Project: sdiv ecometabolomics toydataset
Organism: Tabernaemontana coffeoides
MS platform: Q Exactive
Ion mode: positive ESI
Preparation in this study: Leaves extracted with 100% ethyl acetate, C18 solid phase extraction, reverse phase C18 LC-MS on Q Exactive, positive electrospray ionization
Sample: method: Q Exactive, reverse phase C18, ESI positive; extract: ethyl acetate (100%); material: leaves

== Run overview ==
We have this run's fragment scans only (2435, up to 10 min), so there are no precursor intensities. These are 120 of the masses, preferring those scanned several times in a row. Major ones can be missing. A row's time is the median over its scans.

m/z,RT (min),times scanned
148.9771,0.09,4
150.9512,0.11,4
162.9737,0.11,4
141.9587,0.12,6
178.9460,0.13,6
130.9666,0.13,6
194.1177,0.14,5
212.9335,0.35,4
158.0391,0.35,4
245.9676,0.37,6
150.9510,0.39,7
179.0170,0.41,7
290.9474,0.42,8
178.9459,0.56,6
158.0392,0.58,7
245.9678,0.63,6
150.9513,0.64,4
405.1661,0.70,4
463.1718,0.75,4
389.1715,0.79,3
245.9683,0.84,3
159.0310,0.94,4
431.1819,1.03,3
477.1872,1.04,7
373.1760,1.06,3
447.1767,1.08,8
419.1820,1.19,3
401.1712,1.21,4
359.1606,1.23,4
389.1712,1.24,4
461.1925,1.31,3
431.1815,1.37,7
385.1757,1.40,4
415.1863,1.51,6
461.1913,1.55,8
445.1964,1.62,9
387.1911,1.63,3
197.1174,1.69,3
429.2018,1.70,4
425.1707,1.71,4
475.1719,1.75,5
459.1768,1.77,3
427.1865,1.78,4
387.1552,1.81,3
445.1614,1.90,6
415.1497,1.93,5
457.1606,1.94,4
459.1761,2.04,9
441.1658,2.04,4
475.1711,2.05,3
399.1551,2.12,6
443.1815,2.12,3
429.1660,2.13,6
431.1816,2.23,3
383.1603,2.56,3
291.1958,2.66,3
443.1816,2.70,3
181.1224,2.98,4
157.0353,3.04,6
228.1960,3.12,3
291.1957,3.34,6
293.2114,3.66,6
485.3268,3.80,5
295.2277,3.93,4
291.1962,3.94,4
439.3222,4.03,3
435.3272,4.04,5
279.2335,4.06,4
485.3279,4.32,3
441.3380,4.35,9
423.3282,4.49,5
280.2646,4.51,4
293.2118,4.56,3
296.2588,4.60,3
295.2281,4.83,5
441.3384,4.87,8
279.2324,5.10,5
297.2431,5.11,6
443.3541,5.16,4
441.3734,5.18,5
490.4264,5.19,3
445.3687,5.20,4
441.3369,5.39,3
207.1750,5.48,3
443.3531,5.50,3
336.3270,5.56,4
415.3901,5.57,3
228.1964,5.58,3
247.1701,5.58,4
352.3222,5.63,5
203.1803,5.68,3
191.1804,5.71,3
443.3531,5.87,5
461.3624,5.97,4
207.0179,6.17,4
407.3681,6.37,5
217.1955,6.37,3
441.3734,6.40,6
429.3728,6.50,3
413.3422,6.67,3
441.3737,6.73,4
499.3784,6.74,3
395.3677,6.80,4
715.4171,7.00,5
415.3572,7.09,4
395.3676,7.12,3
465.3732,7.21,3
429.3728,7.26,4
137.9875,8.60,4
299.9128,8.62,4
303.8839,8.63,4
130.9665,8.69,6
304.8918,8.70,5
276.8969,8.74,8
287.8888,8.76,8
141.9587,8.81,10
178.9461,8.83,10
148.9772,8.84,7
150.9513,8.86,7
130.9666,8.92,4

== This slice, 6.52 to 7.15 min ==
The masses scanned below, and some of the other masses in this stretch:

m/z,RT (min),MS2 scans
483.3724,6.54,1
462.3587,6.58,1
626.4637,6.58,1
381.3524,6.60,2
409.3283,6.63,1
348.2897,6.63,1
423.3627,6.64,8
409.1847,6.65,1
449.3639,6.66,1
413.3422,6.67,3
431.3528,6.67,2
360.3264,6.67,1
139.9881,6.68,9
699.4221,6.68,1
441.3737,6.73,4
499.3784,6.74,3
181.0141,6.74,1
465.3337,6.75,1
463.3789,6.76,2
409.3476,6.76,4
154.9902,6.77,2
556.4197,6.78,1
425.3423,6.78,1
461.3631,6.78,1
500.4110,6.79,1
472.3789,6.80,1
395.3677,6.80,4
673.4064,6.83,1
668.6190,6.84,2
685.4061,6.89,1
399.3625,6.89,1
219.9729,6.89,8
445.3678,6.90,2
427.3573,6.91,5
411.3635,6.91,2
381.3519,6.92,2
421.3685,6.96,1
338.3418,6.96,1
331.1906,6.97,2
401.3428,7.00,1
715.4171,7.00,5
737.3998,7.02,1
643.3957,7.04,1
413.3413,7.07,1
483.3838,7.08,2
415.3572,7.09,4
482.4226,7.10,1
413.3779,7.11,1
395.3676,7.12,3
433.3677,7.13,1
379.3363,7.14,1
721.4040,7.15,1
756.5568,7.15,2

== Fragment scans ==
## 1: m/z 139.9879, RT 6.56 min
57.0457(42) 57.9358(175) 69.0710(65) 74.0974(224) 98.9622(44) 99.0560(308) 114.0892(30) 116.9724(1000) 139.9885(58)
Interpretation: Formula: undetermined. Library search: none.

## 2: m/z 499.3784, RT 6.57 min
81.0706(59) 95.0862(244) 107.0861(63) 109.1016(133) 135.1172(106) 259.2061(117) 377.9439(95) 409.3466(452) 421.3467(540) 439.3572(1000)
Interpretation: The ion is C32H51O4+.

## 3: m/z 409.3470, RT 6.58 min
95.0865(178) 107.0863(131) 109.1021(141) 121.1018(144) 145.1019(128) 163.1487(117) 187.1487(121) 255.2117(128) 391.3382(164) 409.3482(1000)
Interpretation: The ion is C29H45O+.

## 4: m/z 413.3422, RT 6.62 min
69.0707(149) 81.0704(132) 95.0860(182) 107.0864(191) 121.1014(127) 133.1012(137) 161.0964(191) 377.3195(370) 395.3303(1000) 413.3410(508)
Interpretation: The ion is C28H45O2+.

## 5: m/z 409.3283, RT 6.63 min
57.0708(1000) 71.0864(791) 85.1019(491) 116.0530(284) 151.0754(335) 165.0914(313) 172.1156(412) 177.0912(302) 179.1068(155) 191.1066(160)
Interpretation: Low-mass fragments fit 85.1019 C6H13+, 71.0864 C5H11+, 57.0708 C4H9+. Formula: undetermined. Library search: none.

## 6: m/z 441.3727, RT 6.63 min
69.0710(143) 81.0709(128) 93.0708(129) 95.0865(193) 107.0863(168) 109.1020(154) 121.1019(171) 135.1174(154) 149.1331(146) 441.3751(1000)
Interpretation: The ion is C30H49O2+.
Structure candidates for C30H48O2 [M+H]+, most likely first: allobetulone, CC1(C)CCC23CCC4(C)C(CCC5C6(C)CCC(=O)C(C)(C)C6CCC54C)C2C1OC3: 8%; Betulinaldehyde, C=C(C)C1CCC2(C=O)CCC3(C)C(CCC4C5(C)CCC(O)C(C)(C)C5CCC43C)C12: 4%; CC1(C)CCC23CCC4(C)C(CCC5C6(C)C(=O)CCC(C)(C)C6CCC54C)C2C1OC3: 4%; C=C(C=O)C1CCC2(C)CCC3(C)C(CCC4C5(C)CCC(O)C(C)(C)C5CCC43C)C12: 3%; something else: 81%

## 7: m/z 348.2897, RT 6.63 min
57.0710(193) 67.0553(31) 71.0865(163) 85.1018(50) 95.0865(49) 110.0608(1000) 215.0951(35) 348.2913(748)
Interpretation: The ion is C22H38NO2+.

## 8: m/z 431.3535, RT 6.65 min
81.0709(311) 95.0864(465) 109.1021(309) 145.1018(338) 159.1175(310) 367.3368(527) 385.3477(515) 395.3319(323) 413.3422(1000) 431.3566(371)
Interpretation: The ion is C28H47O3+.

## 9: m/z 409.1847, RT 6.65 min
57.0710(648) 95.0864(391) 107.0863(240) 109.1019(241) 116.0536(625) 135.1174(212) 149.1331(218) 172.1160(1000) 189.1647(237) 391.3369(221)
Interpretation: Low-mass fragments fit 149.1331 C11H17+, 109.1019 C8H13+, 107.0863 C8H11+, 95.0864 C7H11+, 57.0710 C4H9+. Formula: undetermined. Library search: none.

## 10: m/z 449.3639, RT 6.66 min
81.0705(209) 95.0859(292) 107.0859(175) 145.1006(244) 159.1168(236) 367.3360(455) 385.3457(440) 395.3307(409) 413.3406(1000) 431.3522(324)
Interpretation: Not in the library, but it fragments like cholestan-6-oxo-3,5-diol (LMST01010126) (CC(C)CCCC(C)C1CCC2C3CC(=O)C4(O)CC(O)CCC4(C)C3CCC12C) offset by +30.0106 = +CH2O. So [M+H]+ of C28H48O4. The scaffold is a hypothesis.

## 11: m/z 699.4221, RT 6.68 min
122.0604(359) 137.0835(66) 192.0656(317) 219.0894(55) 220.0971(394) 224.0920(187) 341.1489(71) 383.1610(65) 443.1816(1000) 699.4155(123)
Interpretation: Tentative formulas, best first: C39H59N2O9+ 0.16. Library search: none.

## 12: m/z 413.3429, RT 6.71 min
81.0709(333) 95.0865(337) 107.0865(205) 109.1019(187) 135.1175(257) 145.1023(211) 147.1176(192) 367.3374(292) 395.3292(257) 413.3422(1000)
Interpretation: Appears at about the same time as scan 10, and the two masses fit one molecule, C28H48O4, as [M+H]+ there and [M+H-2H2O]+ here. The ion is then C28H45O2+.

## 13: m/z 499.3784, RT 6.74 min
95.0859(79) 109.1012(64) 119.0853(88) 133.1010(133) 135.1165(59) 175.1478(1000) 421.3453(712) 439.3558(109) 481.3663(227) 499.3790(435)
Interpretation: The ion is C32H51O4+.

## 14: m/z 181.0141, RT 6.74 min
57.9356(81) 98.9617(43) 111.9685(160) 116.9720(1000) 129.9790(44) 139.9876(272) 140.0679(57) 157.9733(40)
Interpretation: Reads as inorganic or metal-containing ion.

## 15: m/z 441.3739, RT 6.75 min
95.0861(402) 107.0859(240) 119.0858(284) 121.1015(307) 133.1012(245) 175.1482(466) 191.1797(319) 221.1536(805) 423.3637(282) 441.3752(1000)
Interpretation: Likely formula C30H48O2 ([M+H]+, ion C30H49O2+).
Structure candidates for C30H48O2 [M+H]+, most likely first: 11-oxo-beta-amyrin, CC1(C)CCC2(C)CCC3(C)C(=CC(=O)C4C5(C)CCC(O)C(C)(C)C5CCC43C)C2C1: 11%; 11-oxo-alpha-amyrin, CC1CCC2(C)CCC3(C)C(=CC(=O)C4C5(C)CCC(O)C(C)(C)C5CCC43C)C2C1C: 3%; something else: 86%

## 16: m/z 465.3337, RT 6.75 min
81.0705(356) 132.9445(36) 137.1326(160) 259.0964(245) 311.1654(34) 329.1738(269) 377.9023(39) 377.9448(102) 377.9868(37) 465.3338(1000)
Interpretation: Low-mass fragments fit 137.1326 C10H17+, 81.0705 C6H9+. Formula: undetermined. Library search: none.

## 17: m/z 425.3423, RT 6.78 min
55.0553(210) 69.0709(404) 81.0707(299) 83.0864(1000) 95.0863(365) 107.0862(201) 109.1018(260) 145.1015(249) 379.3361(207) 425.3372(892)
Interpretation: Neutral losses: CH2O2 to 379.3361. Low-mass fragments fit 109.1018 C8H13+, 95.0863 C7H11+, 83.0864 C6H11+, 81.0707 C6H9+, 69.0709 C5H9+. Tentative formulas, best first: C29H45O2+ 0.89. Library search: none.

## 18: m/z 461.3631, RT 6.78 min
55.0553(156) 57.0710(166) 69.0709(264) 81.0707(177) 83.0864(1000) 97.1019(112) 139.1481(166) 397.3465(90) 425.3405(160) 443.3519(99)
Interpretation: The ion is C29H49O4+.

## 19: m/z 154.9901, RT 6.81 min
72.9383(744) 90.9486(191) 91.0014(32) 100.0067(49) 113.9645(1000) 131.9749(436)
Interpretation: Reads as inorganic or metal-containing ion.

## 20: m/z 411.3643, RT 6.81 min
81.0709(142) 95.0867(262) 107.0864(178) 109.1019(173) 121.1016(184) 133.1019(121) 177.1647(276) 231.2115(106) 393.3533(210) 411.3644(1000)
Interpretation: The ion is C29H47O+.

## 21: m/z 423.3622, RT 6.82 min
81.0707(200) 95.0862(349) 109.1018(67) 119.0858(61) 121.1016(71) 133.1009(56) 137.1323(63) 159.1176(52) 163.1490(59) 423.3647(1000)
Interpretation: Best ion formula, uncertain: C30H47O+.

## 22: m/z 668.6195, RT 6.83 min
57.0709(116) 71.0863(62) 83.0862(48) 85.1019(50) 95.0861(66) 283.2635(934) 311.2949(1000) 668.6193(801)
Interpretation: Best ion formula, uncertain: C41H82NO5+.

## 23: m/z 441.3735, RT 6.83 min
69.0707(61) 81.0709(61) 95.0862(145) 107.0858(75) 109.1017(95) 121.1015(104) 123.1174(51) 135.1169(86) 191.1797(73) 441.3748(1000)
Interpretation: Likely formula C30H48O2 ([M+H]+, ion C30H49O2+).
Structure candidates for C30H48O2 [M+H]+, most likely first: allobetulone, CC1(C)CCC23CCC4(C)C(CCC5C6(C)CCC(=O)C(C)(C)C6CCC54C)C2C1OC3: 8%; Canophyllal, CC1C(=O)CCC2C1(C)CCC1C2(C)CCC2(C)C3CC(C)(C)CCC3(C=O)CCC12C: 6%; something else: 86%

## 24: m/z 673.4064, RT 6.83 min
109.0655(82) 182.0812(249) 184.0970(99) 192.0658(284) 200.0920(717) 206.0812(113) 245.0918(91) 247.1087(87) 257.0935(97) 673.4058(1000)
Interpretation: Tentative formulas, best first: C37H57N2O9+ 0.19. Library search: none.

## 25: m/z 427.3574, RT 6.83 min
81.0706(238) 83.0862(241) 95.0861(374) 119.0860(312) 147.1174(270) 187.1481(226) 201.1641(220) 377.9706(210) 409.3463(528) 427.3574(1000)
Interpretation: The ion is C29H47O2+.

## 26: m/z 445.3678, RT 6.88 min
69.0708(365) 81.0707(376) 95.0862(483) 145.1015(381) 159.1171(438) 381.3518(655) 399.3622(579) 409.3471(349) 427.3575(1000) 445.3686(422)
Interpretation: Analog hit: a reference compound | CC(C)CCCC(C)C1CCC2C3CC4OC45CC(O)CCC5(C)C3CCC12C | [M+H]+ | delta +42.0106 | +C2H2O. Likely C29H48O3, observed as [M+H]+. The scaffold is a hypothesis.

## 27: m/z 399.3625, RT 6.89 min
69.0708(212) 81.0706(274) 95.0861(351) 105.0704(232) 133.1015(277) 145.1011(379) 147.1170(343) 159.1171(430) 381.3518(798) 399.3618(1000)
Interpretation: The ion is C28H47O+.

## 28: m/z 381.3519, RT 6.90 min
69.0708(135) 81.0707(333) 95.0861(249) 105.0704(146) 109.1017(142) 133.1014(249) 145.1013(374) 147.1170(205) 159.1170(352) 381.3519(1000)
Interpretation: Likely formula C28H48O2 ([M+H-2H2O]+, ion C28H45+). Likely class: Steroids and steroid derivatives.
Structure candidates for C28H48O2 [M+H-2H2O]+, most likely first: CC(C)C(C)CCC(C)C1CCC2C3C(O)C=C4CC(O)CCC4(C)C3CCC12C: 10%; something else: 90%

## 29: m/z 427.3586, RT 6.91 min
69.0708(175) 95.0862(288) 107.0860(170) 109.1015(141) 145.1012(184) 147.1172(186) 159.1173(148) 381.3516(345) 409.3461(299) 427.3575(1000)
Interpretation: The ion is C29H47O2+.

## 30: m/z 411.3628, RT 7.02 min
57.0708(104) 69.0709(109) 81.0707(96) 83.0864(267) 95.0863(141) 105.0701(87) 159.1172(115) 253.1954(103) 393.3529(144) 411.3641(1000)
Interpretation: The ion is C29H47O+.

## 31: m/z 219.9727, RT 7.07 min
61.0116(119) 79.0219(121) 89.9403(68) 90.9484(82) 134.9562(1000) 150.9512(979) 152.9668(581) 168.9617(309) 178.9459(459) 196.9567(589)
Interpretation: Reads as inorganic or metal-containing ion.

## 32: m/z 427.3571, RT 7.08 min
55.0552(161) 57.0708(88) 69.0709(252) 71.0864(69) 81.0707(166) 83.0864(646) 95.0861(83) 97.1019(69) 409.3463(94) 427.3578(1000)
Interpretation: Likely formula C29H46O2 ([M+H]+, ion C29H47O2+).
Structure candidates for C29H46O2 [M+H]+, most likely first: 6-Hydroxystigmasta-4,22-dien-3-one, CCC(C=CC(C)C1CCC2C3CC(O)C4=CC(=O)CCC4(C)C3CCC12C)C(C)C: 10%; 7-Oxostigmasterol, CCC(C=CC(C)C1CCC2C3C(=O)C=C4CC(O)CCC4(C)C3CCC12C)C(C)C: 10%; CCC(C=CC(C)C1CCC2C3CC(=O)C4CC5OC5CC4(C)C3CCC12C)C(C)C: 7%; CCC(C=CC(C)C1CCC2C3CC=C4CC(O)CC(=O)C4(C)C3CCC12C)C(C)C: 4%; something else: 69%

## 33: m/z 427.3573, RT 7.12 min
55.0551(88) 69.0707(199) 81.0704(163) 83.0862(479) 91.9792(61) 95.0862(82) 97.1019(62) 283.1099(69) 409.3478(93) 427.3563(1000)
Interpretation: The ion is C29H47O2+. Likely class: Steroids and steroid derivatives.

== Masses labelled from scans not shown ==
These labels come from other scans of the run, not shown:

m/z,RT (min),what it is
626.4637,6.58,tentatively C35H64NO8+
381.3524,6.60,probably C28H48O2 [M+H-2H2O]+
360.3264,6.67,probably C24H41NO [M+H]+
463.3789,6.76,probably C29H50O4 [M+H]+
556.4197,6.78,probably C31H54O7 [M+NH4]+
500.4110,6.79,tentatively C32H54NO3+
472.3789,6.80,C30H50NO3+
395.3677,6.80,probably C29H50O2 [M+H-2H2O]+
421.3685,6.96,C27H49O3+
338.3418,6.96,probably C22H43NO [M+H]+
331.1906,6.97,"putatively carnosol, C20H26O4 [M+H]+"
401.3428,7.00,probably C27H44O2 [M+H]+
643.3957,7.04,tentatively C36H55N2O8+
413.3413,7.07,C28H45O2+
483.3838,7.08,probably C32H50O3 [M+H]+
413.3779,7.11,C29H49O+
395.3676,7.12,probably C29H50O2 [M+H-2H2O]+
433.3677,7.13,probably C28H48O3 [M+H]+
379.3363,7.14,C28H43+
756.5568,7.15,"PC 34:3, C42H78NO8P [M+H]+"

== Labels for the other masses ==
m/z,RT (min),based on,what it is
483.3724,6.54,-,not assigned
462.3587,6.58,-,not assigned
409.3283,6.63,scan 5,not assigned
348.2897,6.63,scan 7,C22H38NO2+
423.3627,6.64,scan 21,tentatively C30H47O+
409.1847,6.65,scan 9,not assigned
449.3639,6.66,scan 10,probably C28H48O4 [M+H]+
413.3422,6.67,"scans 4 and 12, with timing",probably [M+H-2H2O]+ of the molecule that gives 449.3639 (C28H48O4)
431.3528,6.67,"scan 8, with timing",probably [M+H-H2O]+ of the molecule that gives 449.3639 (C28H48O4)
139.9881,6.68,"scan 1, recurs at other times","not assigned (perhaps background, or a peak's tail)"
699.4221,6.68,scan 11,not assigned
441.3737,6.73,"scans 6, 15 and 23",probably C30H48O2 [M+H]+
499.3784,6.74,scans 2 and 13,C32H51O4+
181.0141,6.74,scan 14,probably an inorganic or metal-containing ion
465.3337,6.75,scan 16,not assigned
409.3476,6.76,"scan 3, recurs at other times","C29H45O+ (perhaps background, or a peak's tail)"
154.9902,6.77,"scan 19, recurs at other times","probably an inorganic or metal-containing ion (perhaps background, or a peak's tail)"
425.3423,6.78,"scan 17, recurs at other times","not assigned (perhaps background, or a peak's tail)"
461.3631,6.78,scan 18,C29H49O4+
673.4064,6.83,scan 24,not assigned
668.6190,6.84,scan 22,tentatively C41H82NO5+
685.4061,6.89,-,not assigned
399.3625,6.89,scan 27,C28H47O+
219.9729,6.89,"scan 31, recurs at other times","probably an inorganic or metal-containing ion (perhaps background, or a peak's tail)"
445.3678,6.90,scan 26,probably C29H48O3 [M+H]+
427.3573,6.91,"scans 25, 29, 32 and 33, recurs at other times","probably C29H46O2 [M+H]+ (perhaps background, or a peak's tail)"
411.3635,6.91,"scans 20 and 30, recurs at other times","C29H47O+ (perhaps background, or a peak's tail)"
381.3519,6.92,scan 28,probably C28H48O2 [M+H-2H2O]+
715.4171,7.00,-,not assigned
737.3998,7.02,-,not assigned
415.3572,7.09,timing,probably [M+H-H2O]+ of the molecule that gives 433.3677 (C28H48O3)
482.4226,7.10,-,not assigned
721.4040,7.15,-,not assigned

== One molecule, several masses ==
- At 6.66 min, 3 masses probably come from one molecule, C28H48O4: 449.3639 [M+H]+, 431.3528 [M+H-H2O]+ and 413.3422 [M+H-2H2O]+.
- At 7.13 min, 2 masses probably come from one molecule, C28H48O3: 433.3677 [M+H]+ and 415.3572 [M+H-H2O]+.